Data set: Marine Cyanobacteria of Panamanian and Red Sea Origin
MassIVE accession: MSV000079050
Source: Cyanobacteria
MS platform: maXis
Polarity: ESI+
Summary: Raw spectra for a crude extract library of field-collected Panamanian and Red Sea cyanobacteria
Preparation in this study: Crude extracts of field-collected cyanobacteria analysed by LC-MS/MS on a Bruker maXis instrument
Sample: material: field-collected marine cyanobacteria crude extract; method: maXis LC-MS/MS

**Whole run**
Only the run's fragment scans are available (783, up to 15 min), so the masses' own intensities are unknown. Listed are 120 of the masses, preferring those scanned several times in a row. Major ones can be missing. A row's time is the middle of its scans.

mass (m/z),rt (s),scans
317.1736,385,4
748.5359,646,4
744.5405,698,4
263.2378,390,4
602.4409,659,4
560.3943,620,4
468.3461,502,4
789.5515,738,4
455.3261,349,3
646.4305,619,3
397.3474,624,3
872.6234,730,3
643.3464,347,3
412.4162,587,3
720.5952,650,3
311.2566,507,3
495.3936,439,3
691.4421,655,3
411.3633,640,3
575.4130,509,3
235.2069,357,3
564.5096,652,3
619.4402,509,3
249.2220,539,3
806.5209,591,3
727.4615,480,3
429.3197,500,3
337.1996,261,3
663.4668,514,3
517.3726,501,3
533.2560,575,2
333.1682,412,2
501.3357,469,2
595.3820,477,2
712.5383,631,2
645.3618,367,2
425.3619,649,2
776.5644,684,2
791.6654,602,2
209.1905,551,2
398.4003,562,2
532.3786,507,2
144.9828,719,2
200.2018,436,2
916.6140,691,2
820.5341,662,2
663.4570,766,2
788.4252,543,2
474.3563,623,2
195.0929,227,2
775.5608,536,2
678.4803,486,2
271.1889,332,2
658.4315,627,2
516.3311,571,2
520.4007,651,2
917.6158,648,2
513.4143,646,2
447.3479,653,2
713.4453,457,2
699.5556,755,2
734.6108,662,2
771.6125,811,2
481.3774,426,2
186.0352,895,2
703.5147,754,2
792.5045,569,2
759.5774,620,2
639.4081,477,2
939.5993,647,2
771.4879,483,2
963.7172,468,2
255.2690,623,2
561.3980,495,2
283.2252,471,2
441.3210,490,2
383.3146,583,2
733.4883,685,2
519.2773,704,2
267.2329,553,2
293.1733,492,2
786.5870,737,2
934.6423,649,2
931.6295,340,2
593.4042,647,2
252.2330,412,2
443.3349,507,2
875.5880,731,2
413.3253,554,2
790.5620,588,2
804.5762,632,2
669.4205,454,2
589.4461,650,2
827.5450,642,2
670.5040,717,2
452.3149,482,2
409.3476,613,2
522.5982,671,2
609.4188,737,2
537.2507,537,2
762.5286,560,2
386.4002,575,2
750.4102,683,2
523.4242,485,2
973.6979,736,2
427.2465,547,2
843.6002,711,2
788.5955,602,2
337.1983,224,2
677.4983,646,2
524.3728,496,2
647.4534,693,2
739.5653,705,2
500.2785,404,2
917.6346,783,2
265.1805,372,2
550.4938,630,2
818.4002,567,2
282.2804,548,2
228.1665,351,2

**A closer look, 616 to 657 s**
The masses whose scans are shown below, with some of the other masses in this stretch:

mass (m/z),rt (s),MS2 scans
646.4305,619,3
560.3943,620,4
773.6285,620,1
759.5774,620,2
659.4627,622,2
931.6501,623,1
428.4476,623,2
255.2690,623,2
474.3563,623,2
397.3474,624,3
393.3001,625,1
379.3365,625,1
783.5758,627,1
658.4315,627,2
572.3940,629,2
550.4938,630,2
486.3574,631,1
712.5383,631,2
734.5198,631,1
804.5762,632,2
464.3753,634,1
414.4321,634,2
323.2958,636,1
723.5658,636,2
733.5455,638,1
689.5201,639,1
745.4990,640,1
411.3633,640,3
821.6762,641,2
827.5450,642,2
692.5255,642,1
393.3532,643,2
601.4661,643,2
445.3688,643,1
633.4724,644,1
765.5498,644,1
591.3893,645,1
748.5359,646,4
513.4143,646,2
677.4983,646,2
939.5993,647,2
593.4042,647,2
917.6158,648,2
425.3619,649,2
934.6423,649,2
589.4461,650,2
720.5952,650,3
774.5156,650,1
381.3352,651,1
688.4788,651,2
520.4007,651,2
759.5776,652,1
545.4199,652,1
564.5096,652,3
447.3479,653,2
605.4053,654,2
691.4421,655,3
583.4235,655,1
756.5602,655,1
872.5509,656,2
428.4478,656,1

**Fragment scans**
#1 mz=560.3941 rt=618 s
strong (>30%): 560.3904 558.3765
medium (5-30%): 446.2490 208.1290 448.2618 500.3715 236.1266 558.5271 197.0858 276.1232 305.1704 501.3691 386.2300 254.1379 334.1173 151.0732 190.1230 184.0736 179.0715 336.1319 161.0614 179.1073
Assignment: Tentative composition C31H55NNaO6+. A better scan would help confirm this.

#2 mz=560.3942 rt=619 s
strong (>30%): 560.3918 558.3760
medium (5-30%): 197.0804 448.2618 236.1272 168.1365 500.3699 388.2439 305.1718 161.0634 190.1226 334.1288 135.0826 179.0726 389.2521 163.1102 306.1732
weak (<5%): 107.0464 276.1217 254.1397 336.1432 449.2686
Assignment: Likely formula C31H55NO6 ([M+Na]+, ion C31H55NNaO6+). A better scan would help confirm this.
Fragment ions:
- 107.0464: C5H8NaO+
- 254.1397: C13H20NO4+
- 306.1732: C17H24NO4+
- 334.1288: C15H21NNaO6+
- 336.1432: C15H23NNaO6+
- 388.2439: C21H35NNaO4+
- 448.2618: C23H39NNaO6+
- 500.3699: C29H51NNaO4+ loss of C2H4O2
- 560.3918: precursor

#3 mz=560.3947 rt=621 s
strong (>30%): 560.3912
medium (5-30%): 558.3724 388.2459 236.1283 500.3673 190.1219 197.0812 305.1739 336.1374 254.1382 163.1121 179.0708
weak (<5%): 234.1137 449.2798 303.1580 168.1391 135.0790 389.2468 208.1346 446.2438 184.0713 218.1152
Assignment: Likely formula C31H55NO6 ([M+Na]+, ion C31H55NNaO6+).
Fragment ions:
- 163.1121: C11H15O+
- 168.1391: C10H18NO+
- 179.0708: C10H11O3+
- 197.0812: C10H13O4+
- 208.1346: C12H18NO2+
- 234.1137: C13H16NO3+
- 388.2459: C21H35NNaO4+
- 500.3673: C29H51NNaO4+ loss of C2H4O2
- 560.3912: precursor

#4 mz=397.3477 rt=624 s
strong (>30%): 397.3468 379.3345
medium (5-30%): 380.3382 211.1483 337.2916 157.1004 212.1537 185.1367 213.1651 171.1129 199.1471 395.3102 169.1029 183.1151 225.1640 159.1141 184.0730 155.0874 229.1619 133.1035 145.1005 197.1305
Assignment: Ion formula C28H45O+; adduct and structure open.
Fragment ions:
- 145.1005: C11H13+
- 155.0874: C12H11+
- 157.1004: C12H13+
- 169.1029: C13H13+
- 183.1151: C14H15+
- 197.1305: C15H17+
- 199.1471: C15H19+
- 211.1483: C16H19+
- 213.1651: C16H21+
- 225.1640: C17H21+
- 337.2916: C25H37+ loss of C3H8O
- 379.3345: C28H43+ loss of H2O
- 397.3468: precursor

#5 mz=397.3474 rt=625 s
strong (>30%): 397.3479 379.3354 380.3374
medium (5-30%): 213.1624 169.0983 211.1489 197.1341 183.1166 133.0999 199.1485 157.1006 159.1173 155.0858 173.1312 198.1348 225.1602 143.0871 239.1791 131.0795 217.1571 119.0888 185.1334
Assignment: Ion formula C28H45O+; adduct and structure open.
Fragment ions:
- 133.0999: C10H13+
- 143.0871: C11H11+
- 155.0858: C12H11+
- 157.1006: C12H13+
- 159.1173: C12H15+
- 173.1312: C13H17+
- 183.1166: C14H15+
- 185.1334: C14H17+
- 197.1341: C15H17+
- 199.1485: C15H19+
- 211.1489: C16H19+
- 213.1624: C16H21+
- 217.1571: C15H21O+
- 239.1791: C18H23+
- 379.3354: C28H43+ loss of H2O
- 397.3479: precursor

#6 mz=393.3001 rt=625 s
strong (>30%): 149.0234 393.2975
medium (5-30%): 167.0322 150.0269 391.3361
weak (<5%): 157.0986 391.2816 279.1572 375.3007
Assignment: Likely formula C22H42O4 ([M+Na]+, ion C22H42NaO4+).

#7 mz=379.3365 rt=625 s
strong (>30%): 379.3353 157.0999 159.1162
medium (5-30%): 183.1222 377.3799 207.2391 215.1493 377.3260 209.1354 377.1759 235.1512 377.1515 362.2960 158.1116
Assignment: Ion formula C28H43+; adduct and structure open. This ion alone may not settle the call.

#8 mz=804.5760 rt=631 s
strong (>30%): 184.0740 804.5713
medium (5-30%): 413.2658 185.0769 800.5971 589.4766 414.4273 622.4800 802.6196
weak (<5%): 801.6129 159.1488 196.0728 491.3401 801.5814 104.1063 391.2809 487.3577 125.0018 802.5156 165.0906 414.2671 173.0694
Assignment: Tentative composition C43H83NO10P+. The call may need more than this one scan.
Fragment ions:
- 104.1063: C5H14NO+
- 165.0906: C10H13O2+
- 196.0728: C6H15NO4P+
- 391.2809: C24H39O4+
- 589.4766: C37H65O5+
- 804.5713: precursor

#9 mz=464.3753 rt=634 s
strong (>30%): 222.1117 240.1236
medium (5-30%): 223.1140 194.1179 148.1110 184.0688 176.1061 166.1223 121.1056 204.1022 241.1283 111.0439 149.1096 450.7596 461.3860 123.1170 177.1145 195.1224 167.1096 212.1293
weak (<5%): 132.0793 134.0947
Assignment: Ion formula C28H50NO4+; adduct and structure open. Likely class: Fatty Acyls.
Fragment ions:
- 111.0439: C6H7O2+
- 123.1170: C9H15+
- 132.0793: C9H10N+
- 134.0947: C9H12N+
- 148.1110: C10H14N+
- 166.1223: C10H16NO+
- 176.1061: C11H14NO+
- 194.1179: C11H16NO2+
- 204.1022: C12H14NO2+
- 212.1293: C11H18NO3+
- 222.1117: C12H16NO3+
- 240.1236: C12H18NO4+

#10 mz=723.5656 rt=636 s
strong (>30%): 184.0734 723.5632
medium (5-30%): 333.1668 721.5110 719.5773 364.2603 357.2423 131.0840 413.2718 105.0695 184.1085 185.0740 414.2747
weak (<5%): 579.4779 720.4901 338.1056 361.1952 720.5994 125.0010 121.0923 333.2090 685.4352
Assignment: Tentatively the lipid PC 30:0 (C38H76NO8P, [M+NH4]+).
Fragment ions:
- 105.0695: C8H9+
- 125.0010: C2H6O4P+
- 131.0840: C10H11+
- 184.1085: C6H19NO3P+
- 723.5632: precursor

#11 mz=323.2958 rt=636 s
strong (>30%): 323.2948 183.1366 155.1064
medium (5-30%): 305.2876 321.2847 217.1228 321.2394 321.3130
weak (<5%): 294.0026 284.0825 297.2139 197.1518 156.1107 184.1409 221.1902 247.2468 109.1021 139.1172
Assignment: Likely formula C21H38O2 ([M+H]+, ion C21H39O2+). A better scan would help confirm this.
Possible structures for C21H38O2 [M+H]+ (probability):
- 3-Hexadecyl-5-methylfuran-2(5H)-one, CCCCCCCCCCCCCCCCC1=CC(C)OC1=O 8%
- decyl undec-10-ynoate, C#CCCCCCCCCC(=O)OCCCCCCCCCC 6%
- not listed 86%
Fragment ions:
- 109.1021: C8H13+
- 155.1064: C9H15O2+
- 183.1366: C11H19O2+
- 197.1518: C12H21O2+
- 221.1902: C15H25O+
- 305.2876: C21H37O+ loss of H2O
- 323.2948: precursor

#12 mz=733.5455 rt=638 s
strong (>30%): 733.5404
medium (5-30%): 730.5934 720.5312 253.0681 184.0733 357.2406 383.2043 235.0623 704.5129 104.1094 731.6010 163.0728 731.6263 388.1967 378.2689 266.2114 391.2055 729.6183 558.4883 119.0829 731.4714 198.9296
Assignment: Tentative composition C39H78N2O8P+. This ion alone may not settle the call.
Fragment ions:
- 119.0829: C4H11N2O2+
- 163.0728: C5H11N2O4+
- 266.2114: C16H28NO2+
- 558.4883: C36H64NO3+

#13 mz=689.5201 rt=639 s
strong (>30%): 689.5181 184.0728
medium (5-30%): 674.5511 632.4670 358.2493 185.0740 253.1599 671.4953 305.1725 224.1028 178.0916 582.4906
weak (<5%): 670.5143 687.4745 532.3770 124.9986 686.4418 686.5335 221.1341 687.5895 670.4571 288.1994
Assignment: Tentative composition C37H74N2O7P+.
Fragment ions:
- 221.1341: C17H17+
- 224.1028: C8H19NO4P+
- 253.1599: C18H21O+
- 532.3770: C28H55NO6P+
- 582.4906: C31H69NO6P+
- 632.4670: C34H67NO7P+ loss of C3H7N
- 689.5181: precursor

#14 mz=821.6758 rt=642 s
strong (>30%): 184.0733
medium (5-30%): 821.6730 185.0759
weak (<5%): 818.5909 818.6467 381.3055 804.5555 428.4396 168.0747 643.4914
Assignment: Tentative composition C45H94N2O8P+.

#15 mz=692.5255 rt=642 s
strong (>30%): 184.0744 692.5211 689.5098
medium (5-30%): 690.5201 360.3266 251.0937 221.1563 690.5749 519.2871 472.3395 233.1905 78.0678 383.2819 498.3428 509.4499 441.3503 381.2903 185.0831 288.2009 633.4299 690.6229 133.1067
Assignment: Likely formula C37H74NO8P ([M+H]+, ion C37H75NO8P+).
Fragment ions:
- 221.1563: C14H21O2+
- 233.1905: C16H25O+
- 360.3266: C24H42NO+
- 383.2819: C22H39O5+
- 441.3503: C26H50O3P+
- 472.3395: C22H51NO7P+
- 692.5211: precursor

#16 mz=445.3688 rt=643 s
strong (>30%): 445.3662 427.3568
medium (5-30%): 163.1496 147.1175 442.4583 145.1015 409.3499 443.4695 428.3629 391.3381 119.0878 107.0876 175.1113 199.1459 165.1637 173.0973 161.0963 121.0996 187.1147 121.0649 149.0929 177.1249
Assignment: Tentative composition C29H49O3+.
Fragment ions:
- 121.0649: C8H9O+
- 121.0996: C9H13+
- 145.1015: C11H13+
- 147.1175: C11H15+
- 161.0963: C11H13O+
- 163.1496: C12H19+
- 165.1637: C12H21+
- 173.0973: C12H13O+
- 175.1113: C12H15O+
- 199.1459: C15H19+
- 391.3381: C29H43+ loss of 3 H2O
- 409.3499: C29H45O+ loss of 2 H2O
- 427.3568: C29H47O2+ loss of H2O
- 445.3662: precursor

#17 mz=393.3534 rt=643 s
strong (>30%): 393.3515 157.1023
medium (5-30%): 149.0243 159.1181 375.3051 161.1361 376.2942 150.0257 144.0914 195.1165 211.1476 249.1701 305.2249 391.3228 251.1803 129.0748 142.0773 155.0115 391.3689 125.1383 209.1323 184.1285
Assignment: Tentative composition C29H45+. This ion alone may not settle the call.

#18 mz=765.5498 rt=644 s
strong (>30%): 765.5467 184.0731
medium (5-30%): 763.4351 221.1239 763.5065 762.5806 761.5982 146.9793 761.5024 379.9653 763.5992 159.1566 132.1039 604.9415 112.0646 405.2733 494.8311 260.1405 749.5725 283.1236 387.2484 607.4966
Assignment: Tentatively the lipid SM 38:6;O3 (C43H78N2O7P, [M]+).

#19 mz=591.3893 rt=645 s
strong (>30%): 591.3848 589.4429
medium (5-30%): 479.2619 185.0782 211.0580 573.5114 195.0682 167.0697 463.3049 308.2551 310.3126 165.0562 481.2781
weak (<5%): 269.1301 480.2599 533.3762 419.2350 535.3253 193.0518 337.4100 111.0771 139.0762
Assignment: Tentative composition C32H56NaO8+. A better scan would help confirm this.

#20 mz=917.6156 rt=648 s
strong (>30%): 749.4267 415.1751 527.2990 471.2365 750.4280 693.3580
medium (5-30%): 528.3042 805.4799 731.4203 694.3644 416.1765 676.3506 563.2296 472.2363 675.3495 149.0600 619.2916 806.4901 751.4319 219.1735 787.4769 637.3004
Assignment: Tentatively CC(C)(C)c1cc(CCC(=O)OCC(CO)(COC(=O)CCc2cc(C(C)(C)C)c(O)c(C(C)(C)C)c2)COC(=O)CCc2cc(C(C)(C)C)c(O)c(C(C)(C)C)c2)cc(C(C)(C)C)c1O or a related isomer (C56H84O10, [M+H]+).
Possible structures for C56H84O10 [M+H]+ (probability):
- CC(C)(C)c1cc(CCC(=O)OCC(CO)(COC(=O)CCc2cc(C(C)(C)C)c(O)c(C(C)(C)C)c2)COC(=O)CCc2cc(C(C)(C)C)c(O)c(C(C)(C)C)c2)cc(C(C)(C)C)c1O 39%
- not listed 61%
Fragment ions:
- 149.0600: C9H9O2+
- 219.1735: C15H23O+
- 415.1751: C23H27O7+
- 527.2990: C31H43O7+
- 563.2296: C32H35O9+
- 619.2916: C36H43O9+
- 637.3004: C36H45O10+
- 675.3495: C40H51O9+
- 693.3580: C40H53O10+
- 731.4203: C44H59O9+
- 749.4267: C44H61O10+
- 787.4769: C48H67O9+
- 805.4799: C48H69O10+

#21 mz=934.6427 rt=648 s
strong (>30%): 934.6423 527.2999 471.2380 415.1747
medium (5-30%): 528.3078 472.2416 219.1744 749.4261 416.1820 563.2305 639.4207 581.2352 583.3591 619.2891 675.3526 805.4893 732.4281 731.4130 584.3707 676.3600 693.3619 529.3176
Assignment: Comes out with scan 20, and the two masses fit one molecule, C56H84O10, as [M+H]+ there and [M+NH4]+ here. The ion is then C56H88NO10+.
Fragment ions:
- 219.1744: C15H23O+
- 415.1747: C23H27O7+
- 471.2380: C27H35O7+
- 527.2999: C31H43O7+
- 528.3078: C34H42NO4+
- 529.3176: C31H45O7+
- 581.2352: C32H37O10+
- 583.3591: C35H51O7+
- 584.3707: C38H50NO4+
- 639.4207: C39H59O7+
- 693.3619: C40H53O10+
- 749.4261: C44H61O10+
- 805.4893: C48H69O10+
- 934.6423: precursor

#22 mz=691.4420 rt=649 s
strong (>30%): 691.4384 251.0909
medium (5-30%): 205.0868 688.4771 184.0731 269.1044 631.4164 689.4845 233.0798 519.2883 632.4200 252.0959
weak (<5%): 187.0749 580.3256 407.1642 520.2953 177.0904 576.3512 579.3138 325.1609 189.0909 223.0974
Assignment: Tentative composition C37H64NaO10+.
Fragment ions:
- 205.0868: C12H13O3+
- 223.0974: C12H15O4+
- 269.1044: C13H17O6+
- 407.1642: C19H28NaO8+
- 519.2883: C27H44NaO8+
- 579.3138: C29H48NaO10+
- 631.4164: C35H60NaO8+ loss of C2H4O2
- 691.4384: precursor

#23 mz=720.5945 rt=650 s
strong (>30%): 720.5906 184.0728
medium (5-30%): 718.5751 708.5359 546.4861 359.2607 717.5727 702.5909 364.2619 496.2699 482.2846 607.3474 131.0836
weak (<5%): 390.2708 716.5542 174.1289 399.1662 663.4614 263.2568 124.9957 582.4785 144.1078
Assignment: Likely formula C40H82NO7P ([M+H]+, ion C40H83NO7P+). Likely class: Glycerophospholipids.
Fragment ions:
- 174.1289: C12H16N+
- 720.5906: precursor

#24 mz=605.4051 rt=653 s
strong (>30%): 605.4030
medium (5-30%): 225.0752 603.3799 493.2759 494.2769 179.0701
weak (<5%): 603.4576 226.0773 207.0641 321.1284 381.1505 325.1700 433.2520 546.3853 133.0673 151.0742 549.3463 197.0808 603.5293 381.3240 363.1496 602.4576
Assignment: Tentative composition C33H58NaO8+. A better scan would help confirm this.

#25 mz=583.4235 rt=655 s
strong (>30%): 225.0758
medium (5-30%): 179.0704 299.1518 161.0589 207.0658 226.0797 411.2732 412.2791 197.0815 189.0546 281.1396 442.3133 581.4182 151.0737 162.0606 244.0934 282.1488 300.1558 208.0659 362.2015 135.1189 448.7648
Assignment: Likely formula C33H58O8 ([M+H]+, ion C33H59O8+). This ion alone may not settle the call.
Fragment ions:
- 151.0737: C9H11O2+
- 161.0589: C10H9O2+
- 179.0704: C10H11O3+
- 189.0546: C11H9O3+
- 197.0815: C10H13O4+
- 207.0658: C11H11O4+
- 225.0758: C11H13O5+
- 281.1396: C15H21O5+
- 299.1518: C15H23O6+
- 411.2732: C23H39O6+

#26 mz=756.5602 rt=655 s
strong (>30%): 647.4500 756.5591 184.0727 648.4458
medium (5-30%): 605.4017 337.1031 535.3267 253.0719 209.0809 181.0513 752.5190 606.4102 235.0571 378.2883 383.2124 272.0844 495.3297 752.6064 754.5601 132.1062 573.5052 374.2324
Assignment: Tentatively the lipid PC 34:3 (C42H79NO8P, [M]+).
Fragment ions:
- 181.0513: C9H9O4+
- 209.0809: C11H13O4+
- 606.4102: C31H61NO8P+
- 756.5591: precursor

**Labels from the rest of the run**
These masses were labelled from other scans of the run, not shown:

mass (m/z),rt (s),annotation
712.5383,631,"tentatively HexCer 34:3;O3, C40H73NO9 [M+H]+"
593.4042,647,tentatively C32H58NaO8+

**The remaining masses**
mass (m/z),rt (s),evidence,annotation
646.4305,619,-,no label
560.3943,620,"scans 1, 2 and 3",probably C31H55NO6 [M+Na]+
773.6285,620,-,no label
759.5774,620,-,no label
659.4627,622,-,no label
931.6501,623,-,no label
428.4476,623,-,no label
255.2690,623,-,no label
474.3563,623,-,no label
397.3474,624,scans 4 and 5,C28H45O+
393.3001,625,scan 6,probably C22H42O4 [M+Na]+
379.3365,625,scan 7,probably C28H43+
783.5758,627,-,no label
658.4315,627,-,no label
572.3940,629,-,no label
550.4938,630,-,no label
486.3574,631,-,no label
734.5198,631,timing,probably [M+Na]+ of the molecule that gives 712.5383 (tentatively HexCer 34:3;O3)
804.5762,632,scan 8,tentatively C43H83NO10P+
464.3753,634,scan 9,C28H50NO4+
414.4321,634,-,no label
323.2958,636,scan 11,probably C21H38O2 [M+H]+
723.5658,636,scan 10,"tentatively PC 30:0, C38H76NO8P [M+NH4]+"
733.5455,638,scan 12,tentatively C39H78N2O8P+
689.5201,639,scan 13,tentatively C37H74N2O7P+
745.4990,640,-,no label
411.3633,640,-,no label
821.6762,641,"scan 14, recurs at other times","tentatively C45H94N2O8P+ (perhaps background, or a peak's tail)"
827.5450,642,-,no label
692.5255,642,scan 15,probably C37H74NO8P [M+H]+
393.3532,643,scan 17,tentatively C29H45+
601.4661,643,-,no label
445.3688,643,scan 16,tentatively C29H49O3+
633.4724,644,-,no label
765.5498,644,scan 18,"tentatively SM 38:6;O3, C43H78N2O7P [M]+"
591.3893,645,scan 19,tentatively C32H56NaO8+
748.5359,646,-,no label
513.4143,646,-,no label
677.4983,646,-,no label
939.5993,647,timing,"probably [M+Na]+ of the molecule that gives 917.6158 (C56H84O10), usually a lab contaminant"
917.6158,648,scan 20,"tentatively CC(C)(C)c1cc(CCC(=O)OCC(CO)(COC(=O)CCc2cc(C(C)(C)C)c(O)c(C(C)(C)C)c2)COC(=O)CCc2cc(C(C)(C)C)c(O)c(C(C)(C)C)c2)cc(C(C)(C)C)c1O or an isomer, C56H84O10 [M+H]+, usually a lab contaminant"
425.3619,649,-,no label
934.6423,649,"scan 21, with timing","probably [M+NH4]+ of the molecule that gives 917.6158 (C56H84O10), usually a lab contaminant"
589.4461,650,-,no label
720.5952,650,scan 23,probably C40H82NO7P [M+H]+
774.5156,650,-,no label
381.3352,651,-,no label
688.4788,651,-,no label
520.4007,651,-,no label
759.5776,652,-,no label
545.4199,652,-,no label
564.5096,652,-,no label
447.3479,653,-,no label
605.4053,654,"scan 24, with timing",probably [M+Na]+ of the molecule that gives 583.4235 (C33H58O8)
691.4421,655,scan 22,tentatively C37H64NaO10+
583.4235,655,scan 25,probably C33H58O8 [M+H]+
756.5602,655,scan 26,"tentatively PC 34:3, C42H79NO8P [M]+"
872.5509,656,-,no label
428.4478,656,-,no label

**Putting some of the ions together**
- At 631 s, 2 masses probably come from one molecule, tentatively HexCer 34:3;O3 (C40H73NO9): 712.5383 [M+H]+ and 734.5198 [M+Na]+.
- At 648 s, 3 masses probably come from one molecule, tentatively CC(C)(C)c1cc(CCC(=O)OCC(CO)(COC(=O)CCc2cc(C(C)(C)C)c(O)c(C(C)(C)C)c2)COC(=O)CCc2cc(C(C)(C)C)c(O)c(C(C)(C)C)c2)cc(C(C)(C)C)c1O or an isomer (C56H84O10), usually a lab contaminant: 917.6158 [M+H]+, 939.5993 [M+Na]+ and 934.6423 [M+NH4]+.
- At 655 s, 2 masses probably come from one molecule, C33H58O8: 583.4235 [M+H]+ and 605.4053 [M+Na]+.